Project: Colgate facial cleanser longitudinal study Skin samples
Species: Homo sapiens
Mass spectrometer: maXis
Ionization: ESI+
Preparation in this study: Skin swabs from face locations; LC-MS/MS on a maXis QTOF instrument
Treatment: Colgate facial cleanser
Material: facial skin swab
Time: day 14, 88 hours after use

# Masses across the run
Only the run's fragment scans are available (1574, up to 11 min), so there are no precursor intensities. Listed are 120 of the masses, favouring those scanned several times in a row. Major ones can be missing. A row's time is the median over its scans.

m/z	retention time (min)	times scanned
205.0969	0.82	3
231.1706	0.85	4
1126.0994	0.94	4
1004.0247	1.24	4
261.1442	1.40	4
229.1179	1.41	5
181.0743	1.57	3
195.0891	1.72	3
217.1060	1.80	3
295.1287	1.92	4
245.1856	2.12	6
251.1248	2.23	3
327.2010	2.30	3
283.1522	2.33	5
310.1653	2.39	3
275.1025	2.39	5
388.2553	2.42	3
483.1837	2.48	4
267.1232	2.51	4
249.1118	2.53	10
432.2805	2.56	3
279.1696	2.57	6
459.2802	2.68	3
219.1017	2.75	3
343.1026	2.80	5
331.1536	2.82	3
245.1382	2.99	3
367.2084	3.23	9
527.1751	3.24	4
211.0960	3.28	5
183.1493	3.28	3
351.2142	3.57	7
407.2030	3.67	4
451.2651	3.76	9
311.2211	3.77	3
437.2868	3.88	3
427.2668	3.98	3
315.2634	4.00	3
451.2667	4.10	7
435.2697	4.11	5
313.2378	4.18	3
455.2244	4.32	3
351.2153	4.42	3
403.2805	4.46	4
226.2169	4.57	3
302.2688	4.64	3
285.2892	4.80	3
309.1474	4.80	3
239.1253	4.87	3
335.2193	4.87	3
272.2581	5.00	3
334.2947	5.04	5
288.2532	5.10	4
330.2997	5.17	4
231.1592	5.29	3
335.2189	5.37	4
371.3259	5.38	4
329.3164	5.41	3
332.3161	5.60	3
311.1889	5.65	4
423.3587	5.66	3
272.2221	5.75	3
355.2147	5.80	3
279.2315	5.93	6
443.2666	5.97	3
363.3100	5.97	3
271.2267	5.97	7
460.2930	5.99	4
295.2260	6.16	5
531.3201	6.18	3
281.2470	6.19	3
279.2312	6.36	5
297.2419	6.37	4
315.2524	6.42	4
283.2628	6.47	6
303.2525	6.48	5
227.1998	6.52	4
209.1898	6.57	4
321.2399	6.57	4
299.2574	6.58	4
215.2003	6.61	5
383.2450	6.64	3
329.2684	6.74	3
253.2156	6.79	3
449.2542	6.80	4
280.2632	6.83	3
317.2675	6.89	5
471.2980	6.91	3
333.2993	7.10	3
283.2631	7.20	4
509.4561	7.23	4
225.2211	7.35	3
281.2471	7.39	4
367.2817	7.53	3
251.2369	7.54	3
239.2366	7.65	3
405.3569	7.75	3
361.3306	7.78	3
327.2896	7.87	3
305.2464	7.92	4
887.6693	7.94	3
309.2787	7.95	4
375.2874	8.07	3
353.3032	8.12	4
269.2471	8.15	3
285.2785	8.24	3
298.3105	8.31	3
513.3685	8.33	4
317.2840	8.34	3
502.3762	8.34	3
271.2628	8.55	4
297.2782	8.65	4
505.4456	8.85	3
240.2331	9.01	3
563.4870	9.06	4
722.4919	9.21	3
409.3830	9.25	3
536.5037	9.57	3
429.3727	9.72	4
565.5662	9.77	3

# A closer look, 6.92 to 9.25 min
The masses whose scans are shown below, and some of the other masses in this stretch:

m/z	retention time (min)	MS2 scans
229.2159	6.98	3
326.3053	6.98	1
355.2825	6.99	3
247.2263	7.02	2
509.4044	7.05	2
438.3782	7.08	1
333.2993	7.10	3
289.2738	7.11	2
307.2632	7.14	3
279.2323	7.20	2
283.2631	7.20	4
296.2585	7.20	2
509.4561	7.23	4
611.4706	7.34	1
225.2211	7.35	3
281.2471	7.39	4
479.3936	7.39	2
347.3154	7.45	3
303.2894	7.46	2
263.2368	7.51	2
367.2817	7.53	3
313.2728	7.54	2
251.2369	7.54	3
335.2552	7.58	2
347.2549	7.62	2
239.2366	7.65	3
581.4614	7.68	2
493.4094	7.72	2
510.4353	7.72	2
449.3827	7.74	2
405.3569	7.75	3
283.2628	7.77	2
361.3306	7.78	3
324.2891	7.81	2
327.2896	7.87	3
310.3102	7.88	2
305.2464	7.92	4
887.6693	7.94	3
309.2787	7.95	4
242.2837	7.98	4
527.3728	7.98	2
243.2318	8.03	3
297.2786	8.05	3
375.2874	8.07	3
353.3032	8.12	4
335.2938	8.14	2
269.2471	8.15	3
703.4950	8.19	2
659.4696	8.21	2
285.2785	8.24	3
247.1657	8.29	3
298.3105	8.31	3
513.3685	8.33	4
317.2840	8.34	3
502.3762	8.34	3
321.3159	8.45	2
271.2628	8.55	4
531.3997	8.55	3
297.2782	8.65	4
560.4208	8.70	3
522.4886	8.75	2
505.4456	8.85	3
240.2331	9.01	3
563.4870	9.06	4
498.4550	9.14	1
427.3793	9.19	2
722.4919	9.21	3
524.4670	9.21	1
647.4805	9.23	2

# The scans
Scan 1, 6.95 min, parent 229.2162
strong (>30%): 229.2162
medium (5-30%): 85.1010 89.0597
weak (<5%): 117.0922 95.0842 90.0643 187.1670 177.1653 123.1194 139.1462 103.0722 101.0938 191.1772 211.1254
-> The ion is C14H29O2+. A better scan would help confirm this.

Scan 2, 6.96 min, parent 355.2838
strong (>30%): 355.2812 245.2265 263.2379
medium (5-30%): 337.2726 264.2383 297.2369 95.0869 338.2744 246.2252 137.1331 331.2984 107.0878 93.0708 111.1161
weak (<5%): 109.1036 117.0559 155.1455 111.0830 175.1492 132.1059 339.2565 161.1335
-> Likely the lipid MG 18:2 (C21H38O4, [M+H]+). (p = 0.90).
Assigned peaks: 93.0708: C7H9+ | 111.1161: C8H15+ | 137.1331: C10H17+ | 161.1335: C12H17+ | 175.1492: C13H19+ | 245.2265: C18H29+ | 263.2379: C18H31O+ loss of C3H8O3 | 337.2726: C21H37O3+ loss of H2O | 355.2812: precursor

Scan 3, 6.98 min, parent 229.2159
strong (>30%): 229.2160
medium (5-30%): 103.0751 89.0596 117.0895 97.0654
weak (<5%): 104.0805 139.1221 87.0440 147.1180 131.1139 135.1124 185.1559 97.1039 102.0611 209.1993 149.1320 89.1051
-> The ion is C14H29O2+. (p = 0.98).
Assigned peaks: 87.0440: C4H7O2+ loss of C10H22 | 97.0654: C6H9O+ | 103.0751: C5H11O2+ loss of C9H18 | 117.0895: C6H13O2+ loss of C8H16 | 149.1320: C11H17+ | 229.2160: precursor

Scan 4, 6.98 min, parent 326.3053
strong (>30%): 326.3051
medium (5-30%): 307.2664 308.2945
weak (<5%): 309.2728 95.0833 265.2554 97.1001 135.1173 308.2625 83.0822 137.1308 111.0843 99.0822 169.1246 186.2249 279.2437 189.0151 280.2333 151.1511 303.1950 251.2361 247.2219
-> The ion is C20H40NO2+.

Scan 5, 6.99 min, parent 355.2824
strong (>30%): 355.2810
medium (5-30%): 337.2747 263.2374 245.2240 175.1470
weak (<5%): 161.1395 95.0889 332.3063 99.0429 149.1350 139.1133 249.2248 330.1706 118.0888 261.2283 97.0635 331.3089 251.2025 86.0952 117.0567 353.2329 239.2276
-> Fragments with one fitting formula: 161.1395 C6H17N4O+, 86.0952 C5H12N+. Possible markers: 86.0952 (leucine or isoleucine immonium).

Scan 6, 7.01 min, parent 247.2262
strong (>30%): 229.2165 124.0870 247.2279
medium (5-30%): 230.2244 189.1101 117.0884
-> Ion formula probably C14H31O3+. A better scan would help confirm this. (p = 0.87).
Assigned peaks: 229.2165: C14H29O2+ loss of H2O | 247.2279: precursor

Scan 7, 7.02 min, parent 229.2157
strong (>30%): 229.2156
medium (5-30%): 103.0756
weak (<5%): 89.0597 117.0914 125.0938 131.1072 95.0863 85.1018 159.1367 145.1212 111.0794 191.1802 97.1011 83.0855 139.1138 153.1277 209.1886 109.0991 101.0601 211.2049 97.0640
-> Level 3: C14H28O2 | [M+H]+ | FA 14:0 or isomer.
Assigned peaks: 83.0855: C6H11+ loss of C8H18O2 | 85.1018: C6H13+ loss of C8H16O2 | 95.0863: C7H11+ | 97.0640: C6H9O+ | 97.1011: C7H13+ loss of C7H16O2 | 101.0601: C5H9O2+ loss of C9H20 | 103.0756: C5H11O2+ loss of C9H18 | 111.0794: C7H11O+ | 117.0914: C6H13O2+ loss of C8H16 | 131.1072: C7H15O2+ loss of C7H14 | 229.2156: precursor

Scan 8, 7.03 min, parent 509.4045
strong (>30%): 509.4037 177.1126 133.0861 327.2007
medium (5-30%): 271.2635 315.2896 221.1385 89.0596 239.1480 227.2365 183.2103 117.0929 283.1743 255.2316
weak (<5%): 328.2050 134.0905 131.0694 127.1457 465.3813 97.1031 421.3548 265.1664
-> Ion C27H57O8+, likely [M+H]+ of C27H56O8; structure open. (p = 0.87).
Structure candidates for C27H56O8 [M+H]+, most likely first: CCCCCCCCCCCCCOCCOCCOCCOCCOCCOCCOCCO, p=0.27 | CC(C)CCCCCCCCCCOCCOCCOCCOCCOCCOCCOCCO, p=0.11 | something else, p=0.62
Assigned peaks: 131.0694: C6H11O3+ | 183.2103: C13H27+ | 227.2365: C15H31O+ | 239.1480: C10H23O6+ | 255.2316: C16H31O2+ | 271.2635: C17H35O2+ | 283.1743: C12H27O7+ | 315.2896: C19H39O3+ loss of C8H18O5 | 327.2007: C14H31O8+ loss of C13H26 | 421.3548: C23H49O6+ loss of C4H8O2 | 465.3813: C25H53O7+ loss of C2H4O | 509.4037: precursor

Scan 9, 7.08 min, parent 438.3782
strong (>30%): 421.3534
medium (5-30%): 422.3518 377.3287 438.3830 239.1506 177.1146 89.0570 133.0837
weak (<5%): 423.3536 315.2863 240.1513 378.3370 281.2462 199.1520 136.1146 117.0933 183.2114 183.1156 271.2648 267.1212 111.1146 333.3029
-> The ion is C23H52NO6+. This ion alone may not settle the call. (p = 0.94).
Assigned peaks: 421.3534: C23H49O6+ loss of NH3 | 438.3830: precursor

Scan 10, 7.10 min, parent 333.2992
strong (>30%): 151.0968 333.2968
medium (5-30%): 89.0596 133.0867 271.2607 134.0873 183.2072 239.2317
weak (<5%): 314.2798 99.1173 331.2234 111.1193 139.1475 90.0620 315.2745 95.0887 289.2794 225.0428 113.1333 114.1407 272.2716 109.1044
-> Ion C19H41O4+, likely [M+H]+ of C19H40O4; structure open. (p = 0.96).
Structure candidates for C19H40O4 [M+H]+, most likely first: 2-[2-(2-tridecoxyethoxy)ethoxy]ethanol, CCCCCCCCCCCCCOCCOCCOCCO, p=0.51 | 2-[2-[2-(11-methyldodecoxy)ethoxy]ethoxy]ethanol, CC(C)CCCCCCCCCCOCCOCCOCCO, p=0.05 | something else, p=0.44
Assigned peaks: 151.0968: C6H15O4+ loss of C13H26 | 271.2607: C17H35O2+ loss of C2H6O2 | 333.2968: precursor

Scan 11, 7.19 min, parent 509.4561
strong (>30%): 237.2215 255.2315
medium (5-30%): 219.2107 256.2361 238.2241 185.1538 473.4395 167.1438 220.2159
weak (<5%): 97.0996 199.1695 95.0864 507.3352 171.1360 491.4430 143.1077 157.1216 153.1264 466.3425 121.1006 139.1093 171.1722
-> The ion is C32H61O4+. (p = 1.00).
Assigned peaks: 167.1438: C11H19O+ | 185.1538: C11H21O2+ | 199.1695: C12H23O2+ | 219.2107: C16H27+ | 237.2215: C16H29O+ | 255.2315: C16H31O2+

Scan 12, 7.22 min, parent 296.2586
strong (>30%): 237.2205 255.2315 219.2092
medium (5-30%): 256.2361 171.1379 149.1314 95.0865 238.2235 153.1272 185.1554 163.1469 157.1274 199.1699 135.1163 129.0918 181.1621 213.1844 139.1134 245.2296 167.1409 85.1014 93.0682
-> The ion is C18H34NO2+. This ion alone may not settle the call. (p = 0.93).
Assigned peaks: 85.1014: C6H13+ | 95.0865: C7H11+ | 129.0918: C7H13O2+ loss of C11H21N | 135.1163: C10H15+ loss of C8H19NO2 | 149.1314: C11H17+ loss of C7H17NO2 | 153.1272: C10H17O+ loss of C8H17NO | 163.1469: C12H19+ loss of C6H15NO2 | 171.1379: C10H19O2+ loss of C8H15N | 199.1699: C12H23O2+ loss of C6H11N | 213.1844: C13H25O2+ loss of C5H9N | 219.2092: C16H27+ loss of C2H7NO2 | 237.2205: C16H29O+ loss of C2H5NO | 255.2315: C16H31O2+ loss of C2H3N

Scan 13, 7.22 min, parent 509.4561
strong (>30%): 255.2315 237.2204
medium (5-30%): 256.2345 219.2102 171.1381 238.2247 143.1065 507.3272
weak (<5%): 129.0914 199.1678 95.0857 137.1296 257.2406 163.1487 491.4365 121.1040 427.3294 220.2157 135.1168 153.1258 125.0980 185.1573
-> The ion is C32H61O4+. (p = 0.99).
Assigned peaks: 129.0914: C7H13O2+ | 143.1065: C8H15O2+ | 171.1381: C10H19O2+ | 199.1678: C12H23O2+ | 219.2102: C16H27+ | 237.2204: C16H29O+ | 255.2315: C16H31O2+

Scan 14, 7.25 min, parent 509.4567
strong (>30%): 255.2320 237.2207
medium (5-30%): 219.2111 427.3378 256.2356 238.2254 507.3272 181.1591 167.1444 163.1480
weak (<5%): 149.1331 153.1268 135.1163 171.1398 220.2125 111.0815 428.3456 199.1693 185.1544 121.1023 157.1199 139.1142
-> The ion is C32H61O4+. (p = 1.00).
Assigned peaks: 135.1163: C10H15+ | 149.1331: C11H17+ | 153.1268: C10H17O+ | 163.1480: C12H19+ | 181.1591: C12H21O+ | 219.2111: C16H27+ | 237.2207: C16H29O+ | 255.2320: C16H31O2+

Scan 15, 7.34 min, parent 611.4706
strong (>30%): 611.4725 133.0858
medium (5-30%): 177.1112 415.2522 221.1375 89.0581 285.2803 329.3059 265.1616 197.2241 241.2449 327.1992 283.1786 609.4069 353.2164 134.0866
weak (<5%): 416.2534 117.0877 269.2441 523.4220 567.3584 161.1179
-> Ion C32H67O10+, likely [M+H]+ of C32H66O10; structure open. (p = 0.93).
Structure candidates for C32H66O10 [M+H]+, most likely first: CCCCCCCCCCCCCCOCCOCCOCCOCCOCCOCCOCCOCCOCCO, p=0.18 | something else, p=0.82
Assigned peaks: 133.0858: C6H13O3+ | 161.1179: C8H17O3+ | 177.1112: C8H17O4+ | 221.1375: C10H21O5+ | 285.2803: C18H37O2+ | 327.1992: C14H31O8+ | 329.3059: C20H41O3+ | 353.2164: C16H33O8+ | 415.2522: C18H39O10+ loss of C14H28 | 523.4220: C28H59O8+ loss of C4H8O2 | 611.4725: precursor

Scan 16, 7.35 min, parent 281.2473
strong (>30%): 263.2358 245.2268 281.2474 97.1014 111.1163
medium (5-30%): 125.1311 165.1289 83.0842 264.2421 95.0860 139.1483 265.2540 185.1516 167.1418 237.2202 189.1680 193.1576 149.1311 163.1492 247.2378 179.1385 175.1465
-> The ion is C18H33O2+. (p = 1.00).
Assigned peaks: 83.0842: C6H11+ loss of C12H22O2 | 95.0860: C7H11+ loss of C11H22O2 | 97.1014: C7H13+ loss of C11H20O2 | 111.1163: C8H15+ loss of C10H18O2 | 125.1311: C9H17+ loss of C9H16O2 | 139.1483: C10H19+ loss of C8H14O2 | 149.1311: C11H17+ loss of C7H16O2 | 163.1492: C12H19+ loss of C6H14O2 | 167.1418: C11H19O+ loss of C7H14O | 193.1576: C13H21O+ loss of C5H12O | 237.2202: C16H29O+ loss of C2H4O | 245.2268: C18H29+ loss of 2 H2O | 263.2358: C18H31O+ loss of H2O | 281.2474: precursor

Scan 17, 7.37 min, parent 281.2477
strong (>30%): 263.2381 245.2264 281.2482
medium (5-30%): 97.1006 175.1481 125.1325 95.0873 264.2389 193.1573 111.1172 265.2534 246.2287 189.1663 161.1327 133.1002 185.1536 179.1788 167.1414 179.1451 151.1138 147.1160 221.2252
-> The ion is C18H33O2+. (p = 1.00).
Assigned peaks: 97.1006: C7H13+ loss of C11H20O2 | 111.1172: C8H15+ loss of C10H18O2 | 125.1325: C9H17+ loss of C9H16O2 | 133.1002: C10H13+ | 147.1160: C11H15+ | 167.1414: C11H19O+ loss of C7H14O | 179.1788: C13H23+ loss of C5H10O2 | 185.1536: C11H21O2+ loss of C7H12 | 193.1573: C13H21O+ loss of C5H12O | 221.2252: C16H29+ loss of C2H4O2 | 245.2264: C18H29+ loss of 2 H2O | 263.2381: C18H31O+ loss of H2O | 281.2482: precursor

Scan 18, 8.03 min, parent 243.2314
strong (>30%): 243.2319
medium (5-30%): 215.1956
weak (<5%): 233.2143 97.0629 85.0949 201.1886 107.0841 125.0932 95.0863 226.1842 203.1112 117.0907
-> Ion C15H31O2+, likely [M+H]+ of C15H30O2; structure open.

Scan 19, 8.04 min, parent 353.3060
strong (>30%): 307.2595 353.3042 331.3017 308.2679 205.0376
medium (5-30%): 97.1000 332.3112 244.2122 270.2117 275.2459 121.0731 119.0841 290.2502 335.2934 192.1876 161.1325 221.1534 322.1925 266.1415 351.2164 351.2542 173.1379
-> Ion formula probably C22H41O3+. A better scan would help confirm this. Some main peaks are unassigned, so the spectrum may be mixed.

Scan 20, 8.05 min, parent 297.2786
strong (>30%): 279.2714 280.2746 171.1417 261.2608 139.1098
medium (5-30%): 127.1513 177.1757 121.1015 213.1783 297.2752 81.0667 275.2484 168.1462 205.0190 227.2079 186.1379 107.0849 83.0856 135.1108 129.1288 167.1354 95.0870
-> The ion is C19H37O2+. Some main peaks are unassigned, so the spectrum may be mixed.

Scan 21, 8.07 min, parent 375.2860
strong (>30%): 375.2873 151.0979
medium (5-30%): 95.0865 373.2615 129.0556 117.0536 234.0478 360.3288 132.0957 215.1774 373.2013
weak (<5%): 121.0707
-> Ion formula probably C24H39O3+. A better scan would help confirm this.

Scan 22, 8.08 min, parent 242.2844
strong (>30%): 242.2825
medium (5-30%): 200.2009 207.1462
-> Ion formula probably C16H36N+.

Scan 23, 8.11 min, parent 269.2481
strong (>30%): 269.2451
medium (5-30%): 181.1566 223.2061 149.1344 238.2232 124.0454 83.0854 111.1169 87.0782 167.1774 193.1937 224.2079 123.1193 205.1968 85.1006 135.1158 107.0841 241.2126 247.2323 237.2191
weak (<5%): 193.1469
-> Ion formula probably C17H33O2+.

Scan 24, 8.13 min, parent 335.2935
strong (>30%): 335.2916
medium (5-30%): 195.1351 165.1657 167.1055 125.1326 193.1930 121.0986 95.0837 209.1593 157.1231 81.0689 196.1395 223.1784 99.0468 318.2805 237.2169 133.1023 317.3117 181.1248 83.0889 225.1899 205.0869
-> The ion is C22H39O2+. A better scan would help confirm this. Some main peaks are unassigned, so the spectrum may be mixed.

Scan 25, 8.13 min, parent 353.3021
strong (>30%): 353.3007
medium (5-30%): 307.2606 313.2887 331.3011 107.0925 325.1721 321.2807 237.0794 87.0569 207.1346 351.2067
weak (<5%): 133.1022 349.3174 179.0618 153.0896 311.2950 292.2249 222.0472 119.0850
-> Neutral losses: C2H6O to 307.2606. Fragments with one fitting formula: 133.1022 C10H13+, 119.0850 C9H11+.

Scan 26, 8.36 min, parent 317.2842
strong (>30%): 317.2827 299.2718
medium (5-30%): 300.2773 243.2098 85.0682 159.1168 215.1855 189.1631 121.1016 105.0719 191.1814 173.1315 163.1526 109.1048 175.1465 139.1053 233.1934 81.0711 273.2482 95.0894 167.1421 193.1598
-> The ion is C22H37O+. (p = 0.94).
Structure candidates for C22H36O [M+H]+, most likely first: CC(C)C1C(=O)CC2C3CCC4CCCCC4(C)C3CCC21C, p=0.06 | something else, p=0.94
Assigned peaks: 121.1016: C9H13+ loss of C13H24O | 159.1168: C12H15+ loss of C10H22O | 167.1421: C11H19O+ loss of C11H18 | 173.1315: C13H17+ loss of C9H20O | 175.1465: C13H19+ loss of C9H18O | 189.1631: C14H21+ loss of C8H16O | 193.1598: C13H21O+ loss of C9H16 | 243.2098: C18H27+ loss of C4H10O | 299.2718: C22H35+ loss of H2O | 317.2827: precursor

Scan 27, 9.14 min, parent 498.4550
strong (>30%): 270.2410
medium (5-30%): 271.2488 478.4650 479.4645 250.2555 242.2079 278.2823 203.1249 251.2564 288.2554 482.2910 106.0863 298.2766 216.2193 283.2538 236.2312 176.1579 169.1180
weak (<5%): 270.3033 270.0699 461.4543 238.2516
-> Ion formula probably C30H60NO4+. A better scan would help confirm this. (p = 0.78).
Assigned peaks: 106.0863: C4H12NO2+ | 238.2516: C16H32N+ | 270.2410: C16H32NO2+ | 278.2823: C19H36N+

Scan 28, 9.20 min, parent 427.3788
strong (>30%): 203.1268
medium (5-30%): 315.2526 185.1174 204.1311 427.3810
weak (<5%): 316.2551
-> The ion is C26H51O4+. (p = 0.97).
Assigned peaks: 185.1174: C10H17O3+ | 203.1268: C10H19O4+ | 315.2526: C18H35O4+ loss of C8H16 | 427.3810: precursor

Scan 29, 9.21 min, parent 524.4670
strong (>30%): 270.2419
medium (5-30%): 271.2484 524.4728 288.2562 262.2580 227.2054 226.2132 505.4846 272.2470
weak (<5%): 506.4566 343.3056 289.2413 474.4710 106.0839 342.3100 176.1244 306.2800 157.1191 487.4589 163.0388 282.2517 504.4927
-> Ion formula probably C32H62NO4+. (p = 0.60).
Assigned peaks: 270.2419: C16H32NO2+ | 506.4566: C32H60NO3+ loss of H2O | 524.4728: precursor

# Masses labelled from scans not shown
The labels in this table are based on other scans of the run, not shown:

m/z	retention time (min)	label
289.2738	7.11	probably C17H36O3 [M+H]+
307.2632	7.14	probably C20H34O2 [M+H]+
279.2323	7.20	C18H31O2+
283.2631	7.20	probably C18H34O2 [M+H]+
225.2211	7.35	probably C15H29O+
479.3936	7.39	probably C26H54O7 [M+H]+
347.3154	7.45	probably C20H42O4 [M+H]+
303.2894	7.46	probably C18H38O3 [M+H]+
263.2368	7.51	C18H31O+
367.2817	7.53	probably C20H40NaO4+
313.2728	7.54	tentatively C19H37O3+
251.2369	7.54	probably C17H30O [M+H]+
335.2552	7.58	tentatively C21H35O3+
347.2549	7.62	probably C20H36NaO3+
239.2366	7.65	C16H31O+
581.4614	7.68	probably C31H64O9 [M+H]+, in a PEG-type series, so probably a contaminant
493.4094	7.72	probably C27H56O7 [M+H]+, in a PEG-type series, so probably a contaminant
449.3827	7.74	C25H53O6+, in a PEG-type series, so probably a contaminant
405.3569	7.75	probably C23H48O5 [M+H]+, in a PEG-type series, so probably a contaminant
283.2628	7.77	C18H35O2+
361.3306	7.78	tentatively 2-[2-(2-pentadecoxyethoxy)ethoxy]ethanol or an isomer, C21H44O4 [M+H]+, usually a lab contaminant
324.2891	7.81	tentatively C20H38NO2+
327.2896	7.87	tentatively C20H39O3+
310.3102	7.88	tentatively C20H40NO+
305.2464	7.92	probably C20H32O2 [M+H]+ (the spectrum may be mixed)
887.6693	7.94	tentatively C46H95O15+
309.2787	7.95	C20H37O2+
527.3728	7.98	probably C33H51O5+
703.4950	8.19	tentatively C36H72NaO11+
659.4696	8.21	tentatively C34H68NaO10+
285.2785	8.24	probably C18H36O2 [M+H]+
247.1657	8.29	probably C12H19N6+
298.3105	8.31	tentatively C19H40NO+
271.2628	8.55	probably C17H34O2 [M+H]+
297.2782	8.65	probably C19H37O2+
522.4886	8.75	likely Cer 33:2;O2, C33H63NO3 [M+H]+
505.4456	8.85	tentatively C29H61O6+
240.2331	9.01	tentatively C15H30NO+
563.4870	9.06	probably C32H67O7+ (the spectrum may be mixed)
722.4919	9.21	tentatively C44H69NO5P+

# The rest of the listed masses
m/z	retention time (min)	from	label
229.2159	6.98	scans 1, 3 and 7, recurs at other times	tentatively FA 14:0 or an isomer, C14H28O2 [M+H]+ (perhaps background, or a peak's tail)
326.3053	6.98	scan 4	probably C20H40NO2+
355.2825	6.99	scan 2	likely MG 18:2, C21H38O4 [M+H]+
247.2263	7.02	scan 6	tentatively C14H31O3+
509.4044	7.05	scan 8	probably C27H56O8 [M+H]+
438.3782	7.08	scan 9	probably C23H52NO6+
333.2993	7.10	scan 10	probably C19H40O4 [M+H]+
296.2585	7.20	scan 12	probably C18H34NO2+
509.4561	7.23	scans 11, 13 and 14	C32H61O4+
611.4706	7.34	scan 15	probably C32H66O10 [M+H]+
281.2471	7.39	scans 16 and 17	C18H33O2+
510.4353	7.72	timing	probably [M+NH4]+ of the molecule that gives 493.4094 (C27H56O7), in a PEG-type series, so probably a contaminant
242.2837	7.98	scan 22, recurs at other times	tentatively C16H36N+ (perhaps background, or a peak's tail)
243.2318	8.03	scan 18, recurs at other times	probably C15H30O2 [M+H]+ (perhaps background, or a peak's tail)
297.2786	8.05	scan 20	probably C19H37O2+ (the spectrum may be mixed)
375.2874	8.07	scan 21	tentatively C24H39O3+
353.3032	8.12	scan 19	tentatively C22H41O3+ (the spectrum may be mixed)
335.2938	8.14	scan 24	probably C22H39O2+ (the spectrum may be mixed)
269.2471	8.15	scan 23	tentatively C17H33O2+
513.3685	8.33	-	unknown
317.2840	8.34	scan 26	C22H37O+
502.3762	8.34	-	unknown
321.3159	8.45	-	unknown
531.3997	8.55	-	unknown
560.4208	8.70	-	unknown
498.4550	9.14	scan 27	tentatively C30H60NO4+
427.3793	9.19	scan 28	C26H51O4+
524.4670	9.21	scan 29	tentatively C32H62NO4+
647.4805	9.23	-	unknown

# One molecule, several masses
- At 7.72 min, 2 masses probably come from one molecule, C27H56O7, in a PEG-type series, so probably a contaminant: 493.4094 [M+H]+ and 510.4353 [M+NH4]+.